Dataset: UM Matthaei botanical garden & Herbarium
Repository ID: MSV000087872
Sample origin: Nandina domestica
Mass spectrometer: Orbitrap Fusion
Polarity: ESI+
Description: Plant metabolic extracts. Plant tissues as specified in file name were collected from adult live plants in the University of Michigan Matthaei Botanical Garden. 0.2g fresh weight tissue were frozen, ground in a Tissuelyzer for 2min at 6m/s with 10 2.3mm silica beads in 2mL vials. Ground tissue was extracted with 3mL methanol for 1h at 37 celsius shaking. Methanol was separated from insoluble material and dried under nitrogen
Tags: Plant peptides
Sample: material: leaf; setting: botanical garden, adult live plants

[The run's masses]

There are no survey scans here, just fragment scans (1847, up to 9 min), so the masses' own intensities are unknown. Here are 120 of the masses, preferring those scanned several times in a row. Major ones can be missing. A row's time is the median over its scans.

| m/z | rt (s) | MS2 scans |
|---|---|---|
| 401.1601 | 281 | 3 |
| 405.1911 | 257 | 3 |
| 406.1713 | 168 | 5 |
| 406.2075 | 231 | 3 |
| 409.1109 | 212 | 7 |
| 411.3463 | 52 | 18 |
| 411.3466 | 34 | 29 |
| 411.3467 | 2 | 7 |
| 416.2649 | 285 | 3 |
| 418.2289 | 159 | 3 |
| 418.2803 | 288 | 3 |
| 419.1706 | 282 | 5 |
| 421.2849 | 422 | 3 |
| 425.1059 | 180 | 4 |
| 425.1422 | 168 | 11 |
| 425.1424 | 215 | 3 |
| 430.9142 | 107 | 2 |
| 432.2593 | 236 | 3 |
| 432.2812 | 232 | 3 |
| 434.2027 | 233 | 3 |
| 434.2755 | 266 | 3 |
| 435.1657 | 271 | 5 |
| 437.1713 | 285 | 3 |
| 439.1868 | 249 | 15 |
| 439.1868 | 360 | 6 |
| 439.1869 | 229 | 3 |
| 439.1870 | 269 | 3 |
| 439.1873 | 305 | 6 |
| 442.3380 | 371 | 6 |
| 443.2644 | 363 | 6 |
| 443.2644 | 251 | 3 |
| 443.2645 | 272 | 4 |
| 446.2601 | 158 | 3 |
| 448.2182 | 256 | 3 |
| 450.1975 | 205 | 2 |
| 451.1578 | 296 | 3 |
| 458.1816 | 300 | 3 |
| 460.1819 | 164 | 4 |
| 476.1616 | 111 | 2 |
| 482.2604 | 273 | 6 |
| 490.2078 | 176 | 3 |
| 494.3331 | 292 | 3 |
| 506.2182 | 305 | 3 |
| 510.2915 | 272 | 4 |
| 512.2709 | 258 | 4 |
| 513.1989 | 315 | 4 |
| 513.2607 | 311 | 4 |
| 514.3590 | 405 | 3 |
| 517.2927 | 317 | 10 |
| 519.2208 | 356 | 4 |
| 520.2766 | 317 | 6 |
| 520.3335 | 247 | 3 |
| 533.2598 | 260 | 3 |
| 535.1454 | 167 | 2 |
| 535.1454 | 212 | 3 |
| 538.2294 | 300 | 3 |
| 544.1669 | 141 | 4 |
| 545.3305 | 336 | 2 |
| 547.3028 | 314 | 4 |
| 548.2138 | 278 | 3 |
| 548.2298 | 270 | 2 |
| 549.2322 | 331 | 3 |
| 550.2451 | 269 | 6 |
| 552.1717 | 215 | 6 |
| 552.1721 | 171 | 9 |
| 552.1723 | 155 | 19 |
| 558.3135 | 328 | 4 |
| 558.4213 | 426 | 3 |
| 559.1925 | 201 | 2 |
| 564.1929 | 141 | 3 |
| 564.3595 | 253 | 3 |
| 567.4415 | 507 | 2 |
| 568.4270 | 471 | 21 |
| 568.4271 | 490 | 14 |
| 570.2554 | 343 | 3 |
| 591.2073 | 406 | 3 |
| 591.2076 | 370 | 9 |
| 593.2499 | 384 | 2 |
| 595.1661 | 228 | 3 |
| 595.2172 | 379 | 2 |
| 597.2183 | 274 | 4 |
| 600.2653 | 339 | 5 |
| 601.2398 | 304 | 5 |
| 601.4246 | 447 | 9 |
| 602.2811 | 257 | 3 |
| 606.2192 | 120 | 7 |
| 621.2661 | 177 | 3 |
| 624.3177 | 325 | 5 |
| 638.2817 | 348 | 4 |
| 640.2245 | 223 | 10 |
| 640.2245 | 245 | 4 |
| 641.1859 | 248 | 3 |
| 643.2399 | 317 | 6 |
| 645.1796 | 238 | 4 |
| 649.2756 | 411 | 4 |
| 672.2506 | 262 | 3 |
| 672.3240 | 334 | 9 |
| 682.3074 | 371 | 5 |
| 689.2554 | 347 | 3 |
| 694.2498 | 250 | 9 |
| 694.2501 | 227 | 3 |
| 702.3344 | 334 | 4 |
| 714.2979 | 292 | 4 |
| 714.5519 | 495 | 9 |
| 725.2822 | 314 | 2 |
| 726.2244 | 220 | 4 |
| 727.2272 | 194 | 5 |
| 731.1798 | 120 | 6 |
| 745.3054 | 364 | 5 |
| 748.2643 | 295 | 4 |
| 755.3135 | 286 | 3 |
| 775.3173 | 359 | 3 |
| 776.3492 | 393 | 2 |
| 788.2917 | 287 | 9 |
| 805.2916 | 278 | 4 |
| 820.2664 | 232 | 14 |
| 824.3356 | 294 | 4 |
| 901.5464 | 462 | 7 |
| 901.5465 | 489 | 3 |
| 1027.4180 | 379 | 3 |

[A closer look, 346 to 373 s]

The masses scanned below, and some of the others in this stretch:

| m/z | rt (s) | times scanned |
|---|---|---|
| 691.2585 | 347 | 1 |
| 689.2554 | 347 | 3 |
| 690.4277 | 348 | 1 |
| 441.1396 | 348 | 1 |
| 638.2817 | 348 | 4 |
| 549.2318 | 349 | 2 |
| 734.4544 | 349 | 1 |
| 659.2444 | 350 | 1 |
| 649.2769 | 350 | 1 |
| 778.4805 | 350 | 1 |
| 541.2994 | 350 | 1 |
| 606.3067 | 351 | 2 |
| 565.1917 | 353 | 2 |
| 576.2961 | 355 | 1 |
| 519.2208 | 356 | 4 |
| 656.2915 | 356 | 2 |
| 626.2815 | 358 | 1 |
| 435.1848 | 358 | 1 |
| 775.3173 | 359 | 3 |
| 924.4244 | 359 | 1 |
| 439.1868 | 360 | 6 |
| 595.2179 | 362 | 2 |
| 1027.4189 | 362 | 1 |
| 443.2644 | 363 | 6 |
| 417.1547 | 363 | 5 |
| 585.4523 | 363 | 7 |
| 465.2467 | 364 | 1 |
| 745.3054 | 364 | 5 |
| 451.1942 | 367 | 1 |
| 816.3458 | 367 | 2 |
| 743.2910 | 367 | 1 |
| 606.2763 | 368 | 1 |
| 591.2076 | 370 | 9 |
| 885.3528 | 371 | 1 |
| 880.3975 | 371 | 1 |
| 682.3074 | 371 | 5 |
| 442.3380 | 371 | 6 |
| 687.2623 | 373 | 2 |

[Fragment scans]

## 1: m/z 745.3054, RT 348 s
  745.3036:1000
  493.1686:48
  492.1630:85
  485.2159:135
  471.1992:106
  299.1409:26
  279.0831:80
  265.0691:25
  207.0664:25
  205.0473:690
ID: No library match. Tentative formulas, best first: C36H50NaO15+ 0.29.

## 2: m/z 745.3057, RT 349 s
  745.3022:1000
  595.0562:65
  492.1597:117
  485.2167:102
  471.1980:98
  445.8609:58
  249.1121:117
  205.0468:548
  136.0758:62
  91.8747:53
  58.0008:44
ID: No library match. Tentative formulas, best first: C33H49N2O17+ 0.10.

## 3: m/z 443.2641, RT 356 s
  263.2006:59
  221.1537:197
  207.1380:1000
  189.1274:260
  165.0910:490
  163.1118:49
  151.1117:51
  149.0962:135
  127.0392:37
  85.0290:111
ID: Best ion formula, uncertain: C23H39O8+. This scan alone may not settle the call. (p = 0.81).
Peak assignments:
- 85.0290 C4H5O2+
- 149.0962 C10H13O+
- 151.1117 C10H15O+
- 163.1118 C11H15O+
- 165.0910 C10H13O2+
- 189.1274 C13H17O+
- 207.1380 C13H19O2+
- 221.1537 C14H21O2+
- 263.2006 C17H27O2+ (C6H12O6 lost)

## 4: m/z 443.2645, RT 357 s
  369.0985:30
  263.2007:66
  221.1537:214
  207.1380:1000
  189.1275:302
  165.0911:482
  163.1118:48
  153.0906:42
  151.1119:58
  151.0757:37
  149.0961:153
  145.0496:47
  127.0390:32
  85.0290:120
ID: Best ion formula, uncertain: C23H39O8+. This scan alone may not settle the call. (p = 0.78).
Peak assignments:
- 85.0290 C4H5O2+
- 145.0496 C6H9O4+
- 149.0961 C10H13O+
- 151.1119 C10H15O+
- 153.0906 C9H13O2+
- 163.1118 C11H15O+
- 165.0911 C10H13O2+
- 189.1275 C13H17O+
- 207.1380 C13H19O2+
- 221.1537 C14H21O2+
- 263.2007 C17H27O2+ (C6H12O6 lost)

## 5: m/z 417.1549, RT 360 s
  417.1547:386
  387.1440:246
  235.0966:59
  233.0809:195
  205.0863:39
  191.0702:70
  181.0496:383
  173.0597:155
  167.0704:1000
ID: The ion is C22H25O8+. (p = 1.00). Class: Furanoid lignans.
Peak assignments:
- 167.0704 C9H11O3+
- 173.0597 C11H9O2+
- 181.0496 C9H9O4+
- 191.0702 C11H11O3+
- 233.0809 C13H13O4+ (C9H12O4 lost)
- 235.0966 C13H15O4+ (C9H10O4 lost)
- 387.1440 C21H23O7+ (CH2O lost)
- 417.1547 C22H25O8+ precursor

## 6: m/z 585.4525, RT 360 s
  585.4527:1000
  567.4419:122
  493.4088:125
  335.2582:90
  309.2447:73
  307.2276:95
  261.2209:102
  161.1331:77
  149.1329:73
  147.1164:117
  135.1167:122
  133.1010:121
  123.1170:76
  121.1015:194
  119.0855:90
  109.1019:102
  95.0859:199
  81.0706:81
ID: Ion C37H61O5+, likely [M+H]+ of C37H60O5; structure open. (p = 0.71).
Peak assignments:
- 81.0706 C6H9+
- 95.0859 C7H11+
- 109.1019 C8H13+
- 119.0855 C9H11+
- 121.1015 C9H13+
- 123.1170 C9H15+
- 133.1010 C10H13+
- 135.1167 C10H15+
- 147.1164 C11H15+
- 149.1329 C11H17+
- 161.1331 C12H17+
- 261.2209 C18H29O+
- 307.2276 C19H31O3+
- 335.2582 C21H35O3+
- 567.4419 C37H59O4+ (H2O lost)
- 585.4527 C37H61O5+ precursor

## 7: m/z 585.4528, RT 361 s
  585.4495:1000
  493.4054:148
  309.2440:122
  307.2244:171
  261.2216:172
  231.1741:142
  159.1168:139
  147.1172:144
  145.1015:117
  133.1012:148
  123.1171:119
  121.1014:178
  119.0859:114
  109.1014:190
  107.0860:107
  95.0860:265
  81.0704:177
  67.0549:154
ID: Best ion formula, uncertain: C37H61O5+.
Peak assignments:
- 67.0549 C5H7+
- 81.0704 C6H9+
- 95.0860 C7H11+
- 107.0860 C8H11+
- 109.1014 C8H13+
- 119.0859 C9H11+
- 121.1014 C9H13+
- 123.1171 C9H15+
- 133.1012 C10H13+
- 145.1015 C11H13+
- 147.1172 C11H15+
- 159.1168 C12H15+
- 231.1741 C16H23O+
- 261.2216 C18H29O+
- 309.2440 C19H33O3+
- 493.4054 C34H53O2+ (C3H8O3 lost)
- 585.4495 C37H61O5+ precursor

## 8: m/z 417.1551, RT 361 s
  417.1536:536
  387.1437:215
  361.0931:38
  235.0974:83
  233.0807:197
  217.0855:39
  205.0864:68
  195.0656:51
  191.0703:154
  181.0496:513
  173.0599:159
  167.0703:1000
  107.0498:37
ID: The ion is C22H25O8+. (p = 1.00). Class: Furanoid lignans.
Peak assignments:
- 167.0703 C9H11O3+
- 173.0599 C11H9O2+
- 181.0496 C9H9O4+
- 191.0703 C11H11O3+
- 195.0656 C10H11O4+
- 205.0864 C12H13O3+
- 233.0807 C13H13O4+ (C9H12O4 lost)
- 235.0974 C13H15O4+ (C9H10O4 lost)
- 387.1437 C21H23O7+ (CH2O lost)
- 417.1536 C22H25O8+ precursor

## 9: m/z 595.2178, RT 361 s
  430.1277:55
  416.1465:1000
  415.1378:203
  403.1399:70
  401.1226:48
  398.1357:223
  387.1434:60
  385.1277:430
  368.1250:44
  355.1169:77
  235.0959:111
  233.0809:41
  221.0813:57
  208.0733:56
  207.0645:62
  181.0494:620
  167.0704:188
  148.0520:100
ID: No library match. Tentative formulas, best first: C32H35O11+ 0.73. If right, neutral C32H34O11, [M+H]+. Assuming C32H35O11+: peaks explained: 415.1378 C22H23O8+, 403.1399 C21H23O8+, 401.1226 C21H21O8+, 387.1434 C21H23O7+, 385.1277 C21H21O7+, 355.1169 C20H19O6+, 235.0959 C13H15O4+, 233.0809 C13H13O4+, 221.0813 C12H13O4+, 207.0645 C11H11O4+, 181.0494 C9H9O4+, 167.0704 C9H11O3+.

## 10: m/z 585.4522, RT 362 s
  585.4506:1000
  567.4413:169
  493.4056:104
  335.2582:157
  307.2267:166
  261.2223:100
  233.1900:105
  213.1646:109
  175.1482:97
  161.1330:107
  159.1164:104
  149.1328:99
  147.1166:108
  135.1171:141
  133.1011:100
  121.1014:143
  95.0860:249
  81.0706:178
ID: The ion is C37H61O5+. (p = 0.96).
Peak assignments:
- 81.0706 C6H9+
- 95.0860 C7H11+
- 121.1014 C9H13+
- 133.1011 C10H13+
- 135.1171 C10H15+
- 147.1166 C11H15+
- 149.1328 C11H17+
- 159.1164 C12H15+
- 161.1330 C12H17+
- 175.1482 C13H19+
- 213.1646 C16H21+
- 233.1900 C16H25O+
- 261.2223 C18H29O+
- 307.2267 C19H31O3+
- 335.2582 C21H35O3+
- 493.4056 C34H53O2+ (C3H8O3 lost)
- 567.4413 C37H59O4+ (H2O lost)
- 585.4506 C37H61O5+ precursor

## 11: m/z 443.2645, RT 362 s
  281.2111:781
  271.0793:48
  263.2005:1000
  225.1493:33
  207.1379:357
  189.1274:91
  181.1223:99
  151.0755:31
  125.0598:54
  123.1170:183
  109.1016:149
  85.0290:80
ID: Best ion formula, uncertain: C23H39O8+. (p = 0.86).
Peak assignments:
- 85.0290 C4H5O2+
- 109.1016 C8H13+
- 123.1170 C9H15+
- 125.0598 C7H9O2+
- 181.1223 C11H17O2+
- 189.1274 C13H17O+
- 207.1379 C13H19O2+
- 263.2005 C17H27O2+ (C6H12O6 lost)
- 281.2111 C17H29O3+ (C6H10O5 lost)

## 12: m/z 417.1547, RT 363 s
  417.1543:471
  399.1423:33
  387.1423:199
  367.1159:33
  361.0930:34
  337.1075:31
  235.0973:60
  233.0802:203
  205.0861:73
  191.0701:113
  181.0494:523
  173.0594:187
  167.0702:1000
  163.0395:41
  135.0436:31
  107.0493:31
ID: The ion is C22H25O8+. (p = 1.00). Class: Furanoid lignans.
Peak assignments:
- 163.0395 C9H7O3+
- 167.0702 C9H11O3+
- 173.0594 C11H9O2+
- 181.0494 C9H9O4+
- 191.0701 C11H11O3+
- 205.0861 C12H13O3+
- 233.0802 C13H13O4+ (C9H12O4 lost)
- 235.0973 C13H15O4+ (C9H10O4 lost)
- 387.1423 C21H23O7+ (CH2O lost)
- 417.1543 C22H25O8+ precursor

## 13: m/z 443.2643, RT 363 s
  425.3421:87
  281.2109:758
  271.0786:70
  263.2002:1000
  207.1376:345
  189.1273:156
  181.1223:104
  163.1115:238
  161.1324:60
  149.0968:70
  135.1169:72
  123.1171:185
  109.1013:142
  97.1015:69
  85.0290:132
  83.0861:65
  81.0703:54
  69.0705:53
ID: Best ion formula, uncertain: C23H39O8+. (p = 0.86).
Peak assignments:
- 69.0705 C5H9+
- 81.0703 C6H9+
- 83.0861 C6H11+
- 85.0290 C4H5O2+
- 97.1015 C7H13+
- 109.1013 C8H13+
- 123.1171 C9H15+
- 135.1169 C10H15+
- 149.0968 C10H13O+
- 161.1324 C12H17+
- 163.1115 C11H15O+
- 181.1223 C11H17O2+
- 189.1273 C13H17O+
- 207.1376 C13H19O2+
- 263.2002 C17H27O2+ (C6H12O6 lost)
- 281.2109 C17H29O3+ (C6H10O5 lost)

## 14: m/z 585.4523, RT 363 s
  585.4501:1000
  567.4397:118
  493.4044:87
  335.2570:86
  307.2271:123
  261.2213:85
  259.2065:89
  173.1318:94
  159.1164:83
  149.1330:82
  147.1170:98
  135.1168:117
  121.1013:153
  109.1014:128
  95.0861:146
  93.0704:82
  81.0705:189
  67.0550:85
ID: The ion is C37H61O5+. (p = 0.96).
Peak assignments:
- 67.0550 C5H7+
- 81.0705 C6H9+
- 93.0704 C7H9+
- 95.0861 C7H11+
- 109.1014 C8H13+
- 121.1013 C9H13+
- 135.1168 C10H15+
- 147.1170 C11H15+
- 149.1330 C11H17+
- 159.1164 C12H15+
- 173.1318 C13H17+
- 259.2065 C18H27O+
- 261.2213 C18H29O+
- 307.2271 C19H31O3+
- 335.2570 C21H35O3+
- 493.4044 C34H53O2+ (C3H8O3 lost)
- 567.4397 C37H59O4+ (H2O lost)
- 585.4501 C37H61O5+ precursor

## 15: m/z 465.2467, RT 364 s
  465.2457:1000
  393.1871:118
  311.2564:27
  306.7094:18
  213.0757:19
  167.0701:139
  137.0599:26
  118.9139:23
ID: Best ion formula, uncertain: C23H38NaO8+. Another ion of the same compound would help confirm this. (p = 0.84).
Peak assignments:
- 137.0599 C8H9O2+
- 167.0701 C9H11O3+
- 213.0757 C10H13O5+
- 393.1871 C19H30NaO7+ (C4H8O lost)
- 465.2457 C23H38NaO8+ precursor

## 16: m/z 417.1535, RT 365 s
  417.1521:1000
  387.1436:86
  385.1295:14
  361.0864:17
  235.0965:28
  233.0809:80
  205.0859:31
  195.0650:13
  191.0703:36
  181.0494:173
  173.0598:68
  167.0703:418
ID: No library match. Tentative formulas, best first: C22H25O8+ 0.41. Neutral losses: CH2O to 387.1436.

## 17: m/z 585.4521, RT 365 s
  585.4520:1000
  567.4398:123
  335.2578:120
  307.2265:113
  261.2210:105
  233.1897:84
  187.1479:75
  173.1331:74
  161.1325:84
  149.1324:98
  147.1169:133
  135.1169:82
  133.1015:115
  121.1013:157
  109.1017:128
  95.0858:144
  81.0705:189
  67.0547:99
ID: The ion is C37H61O5+. (p = 0.96).
Peak assignments:
- 67.0547 C5H7+
- 81.0705 C6H9+
- 95.0858 C7H11+
- 109.1017 C8H13+
- 121.1013 C9H13+
- 133.1015 C10H13+
- 135.1169 C10H15+
- 147.1169 C11H15+
- 149.1324 C11H17+
- 161.1325 C12H17+
- 173.1331 C13H17+
- 187.1479 C14H19+
- 233.1897 C16H25O+
- 261.2210 C18H29O+
- 307.2265 C19H31O3+
- 335.2578 C21H35O3+
- 567.4398 C37H59O4+ (H2O lost)
- 585.4520 C37H61O5+ precursor

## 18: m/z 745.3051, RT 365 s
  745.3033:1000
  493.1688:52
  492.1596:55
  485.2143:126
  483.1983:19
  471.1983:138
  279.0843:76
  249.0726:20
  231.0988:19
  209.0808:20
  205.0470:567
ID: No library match. Tentative formulas, best first: C31H54O18P+ 0.24.

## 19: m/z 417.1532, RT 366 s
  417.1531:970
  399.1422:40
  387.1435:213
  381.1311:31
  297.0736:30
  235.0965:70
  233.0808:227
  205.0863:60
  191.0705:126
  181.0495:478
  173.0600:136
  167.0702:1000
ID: Tentatively Ciwujiatone, COc1cc(C(=O)C2COC(c3cc(OC)c(O)c(OC)c3)C2CO)cc(OC)c1O (C22H26O9, [M+H-H2O]+). (p = 0.59). Class: Furanoid lignans.
Peak assignments:
- 167.0702 C9H11O3+
- 173.0600 C11H9O2+
- 181.0495 C9H9O4+
- 191.0705 C11H11O3+
- 205.0863 C12H13O3+
- 233.0808 C13H13O4+ (C9H12O4 lost)
- 235.0965 C13H15O4+ (C9H10O4 lost)
- 387.1435 C21H23O7+ (CH2O lost)
- 417.1531 C22H25O8+ precursor
Structure candidates for C22H26O9 [M+H-H2O]+, most likely first:
- Ciwujiatone, COc1cc(C(=O)C2COC(c3cc(OC)c(O)c(OC)c3)C2CO)cc(OC)c1O 59%
- COc1cc(C2OCC3C2COC3(O)c2cc(OC)c(O)c(OC)c2)cc(OC)c1O (in silico) 3%
- other 38%

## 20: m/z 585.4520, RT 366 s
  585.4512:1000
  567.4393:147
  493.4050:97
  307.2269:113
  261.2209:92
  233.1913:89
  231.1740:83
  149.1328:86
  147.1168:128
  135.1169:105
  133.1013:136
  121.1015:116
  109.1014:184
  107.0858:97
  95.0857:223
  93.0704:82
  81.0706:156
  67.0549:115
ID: The ion is C37H61O5+. (p = 0.96).
Peak assignments:
- 67.0549 C5H7+
- 81.0706 C6H9+
- 93.0704 C7H9+
- 95.0857 C7H11+
- 107.0858 C8H11+
- 109.1014 C8H13+
- 121.1015 C9H13+
- 133.1013 C10H13+
- 135.1169 C10H15+
- 147.1168 C11H15+
- 149.1328 C11H17+
- 231.1740 C16H23O+
- 233.1913 C16H25O+
- 261.2209 C18H29O+
- 307.2269 C19H31O3+
- 493.4050 C34H53O2+ (C3H8O3 lost)
- 567.4393 C37H59O4+ (H2O lost)
- 585.4512 C37H61O5+ precursor

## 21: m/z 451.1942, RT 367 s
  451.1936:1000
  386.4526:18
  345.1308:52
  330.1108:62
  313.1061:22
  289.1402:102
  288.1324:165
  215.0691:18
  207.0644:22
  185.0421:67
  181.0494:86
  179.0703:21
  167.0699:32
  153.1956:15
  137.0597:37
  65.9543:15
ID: Ion C21H32NaO9+, likely [M+Na]+ of C21H32O9; structure open. (p = 0.97).
Peak assignments:
- 137.0597 C8H9O2+
- 167.0699 C9H11O3+
- 179.0703 C10H11O3+
- 181.0494 C9H9O4+
- 185.0421 C6H10NaO5+
- 207.0644 C11H11O4+
- 215.0691 C11H12NaO3+
- 288.1324 C15H21NaO4+•
- 289.1402 C15H22NaO4+ (C6H10O5 lost)
- 313.1061 C18H17O5+
- 345.1308 C17H22NaO6+ (C4H10O3 lost)
- 451.1936 C21H32NaO9+ precursor
Structure candidates for C21H32O9 [M+Na]+, most likely first:
- CCCCOCC=Cc1cc(OC)c(OC2OC(CO)C(O)C(O)C2O)c(OC)c1 46%
- CC(=CCCC(C)c1cc(O)c(C)c(O)c1OC1OC(CO)C(O)C(O)C1O)CO 10%
- other 44%

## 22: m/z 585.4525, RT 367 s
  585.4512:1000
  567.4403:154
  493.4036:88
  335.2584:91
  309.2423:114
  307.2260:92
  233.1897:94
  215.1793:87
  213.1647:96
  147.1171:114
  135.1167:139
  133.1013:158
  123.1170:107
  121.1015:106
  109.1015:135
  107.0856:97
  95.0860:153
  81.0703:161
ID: The ion is C37H61O5+. (p = 0.96).
Peak assignments:
- 81.0703 C6H9+
- 95.0860 C7H11+
- 107.0856 C8H11+
- 109.1015 C8H13+
- 121.1015 C9H13+
- 123.1170 C9H15+
- 133.1013 C10H13+
- 135.1167 C10H15+
- 147.1171 C11H15+
- 213.1647 C16H21+
- 215.1793 C16H23+
- 233.1897 C16H25O+
- 307.2260 C19H31O3+
- 309.2423 C19H33O3+
- 335.2584 C21H35O3+
- 493.4036 C34H53O2+ (C3H8O3 lost)
- 567.4403 C37H59O4+ (H2O lost)
- 585.4512 C37H61O5+ precursor

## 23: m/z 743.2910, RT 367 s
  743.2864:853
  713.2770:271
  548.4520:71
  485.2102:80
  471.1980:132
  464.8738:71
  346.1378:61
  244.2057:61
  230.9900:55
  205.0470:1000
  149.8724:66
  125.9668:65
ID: Best ion formula, uncertain: C37H44N4NaO11+. Another ion of the same compound would help confirm this. (p = 0.57).
Peak assignments:
- 205.0470 C9H10NaO4+
- 244.2057 C17H26N+
- 346.1378 C15H21N3NaO5+
- 713.2770 C36H42N4NaO10+ (CH2O lost)
- 743.2864 C37H44N4NaO11+ precursor

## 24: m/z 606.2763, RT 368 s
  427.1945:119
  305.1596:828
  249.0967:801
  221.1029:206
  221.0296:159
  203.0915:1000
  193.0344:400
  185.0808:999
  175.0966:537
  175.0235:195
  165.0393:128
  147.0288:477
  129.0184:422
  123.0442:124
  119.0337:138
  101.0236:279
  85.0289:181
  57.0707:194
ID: Best ion formula, uncertain: C27H44NO14+. (p = 0.51).
Peak assignments:
- 57.0707 C4H9+
- 85.0289 C4H5O2+
- 101.0236 C4H5O3+
- 119.0337 C4H7O4+
- 123.0442 C7H7O2+
- 129.0184 C5H5O4+
- 147.0288 C5H7O5+
- 165.0393 C5H9O6+
- 175.0235 C6H7O6+
- 175.0966 C8H15O4+
- 185.0808 C9H13O4+
- 193.0344 C6H9O7+
- 203.0915 C9H15O5+
- 221.0296 C7H9O8+
- 221.1029 C9H17O6+
- 249.0967 C10H17O7+
- 305.1596 C14H25O7+
- 427.1945 C21H31O9+ (C6H13NO5 lost)

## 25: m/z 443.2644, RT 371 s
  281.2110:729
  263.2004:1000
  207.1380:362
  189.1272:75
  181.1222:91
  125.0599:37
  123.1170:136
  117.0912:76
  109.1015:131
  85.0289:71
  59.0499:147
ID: Best ion formula, uncertain: C23H39O8+. (p = 0.86).
Peak assignments:
- 59.0499 C3H7O+
- 85.0289 C4H5O2+
- 109.1015 C8H13+
- 117.0912 C6H13O2+
- 123.1170 C9H15+
- 181.1222 C11H17O2+
- 189.1272 C13H17O+
- 207.1380 C13H19O2+
- 263.2004 C17H27O2+ (C6H12O6 lost)
- 281.2110 C17H29O3+ (C6H10O5 lost)

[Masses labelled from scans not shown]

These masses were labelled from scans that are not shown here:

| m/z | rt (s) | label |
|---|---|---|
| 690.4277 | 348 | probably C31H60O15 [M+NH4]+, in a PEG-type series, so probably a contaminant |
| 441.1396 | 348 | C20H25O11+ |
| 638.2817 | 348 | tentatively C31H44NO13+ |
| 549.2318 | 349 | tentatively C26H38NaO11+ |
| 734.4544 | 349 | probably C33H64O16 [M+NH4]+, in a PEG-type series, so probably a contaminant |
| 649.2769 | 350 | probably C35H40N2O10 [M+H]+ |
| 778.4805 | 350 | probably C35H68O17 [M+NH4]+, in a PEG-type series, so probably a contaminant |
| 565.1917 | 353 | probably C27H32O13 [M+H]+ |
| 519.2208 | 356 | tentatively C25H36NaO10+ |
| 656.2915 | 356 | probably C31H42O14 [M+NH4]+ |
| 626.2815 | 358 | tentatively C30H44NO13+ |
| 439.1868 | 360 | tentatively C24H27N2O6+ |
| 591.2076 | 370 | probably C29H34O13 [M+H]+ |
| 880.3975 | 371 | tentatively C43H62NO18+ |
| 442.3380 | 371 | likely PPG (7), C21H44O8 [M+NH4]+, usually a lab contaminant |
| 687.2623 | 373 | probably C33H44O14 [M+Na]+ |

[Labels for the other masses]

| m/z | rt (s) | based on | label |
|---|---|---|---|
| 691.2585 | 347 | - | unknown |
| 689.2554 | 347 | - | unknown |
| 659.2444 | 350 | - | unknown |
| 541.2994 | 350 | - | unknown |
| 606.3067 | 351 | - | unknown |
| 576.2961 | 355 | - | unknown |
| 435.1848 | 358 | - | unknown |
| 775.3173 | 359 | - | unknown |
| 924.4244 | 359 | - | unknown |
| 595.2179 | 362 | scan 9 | unknown |
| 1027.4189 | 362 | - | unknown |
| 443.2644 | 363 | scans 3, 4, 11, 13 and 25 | tentatively C23H39O8+ |
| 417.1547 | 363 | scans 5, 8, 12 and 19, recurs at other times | tentatively Ciwujiatone, C22H26O9 [M+H-H2O]+ (perhaps background, or a peak's tail) |
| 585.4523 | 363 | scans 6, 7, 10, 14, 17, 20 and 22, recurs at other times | probably C37H60O5 [M+H]+ (perhaps background, or a peak's tail) |
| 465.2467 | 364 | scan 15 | tentatively C23H38NaO8+ |
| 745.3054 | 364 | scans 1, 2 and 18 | unknown |
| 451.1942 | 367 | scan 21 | probably C21H32O9 [M+Na]+ |
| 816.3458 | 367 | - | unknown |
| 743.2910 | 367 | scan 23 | tentatively C37H44N4NaO11+ |
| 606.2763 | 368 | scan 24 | tentatively C27H44NO14+ |
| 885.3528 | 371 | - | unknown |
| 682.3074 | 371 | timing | probably [M+NH4]+ of the molecule that gives 687.2623 (C33H44O14) |

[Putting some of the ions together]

- At 373 s, 2 masses probably come from one molecule, C33H44O14: 687.2623 [M+Na]+ and 682.3074 [M+NH4]+.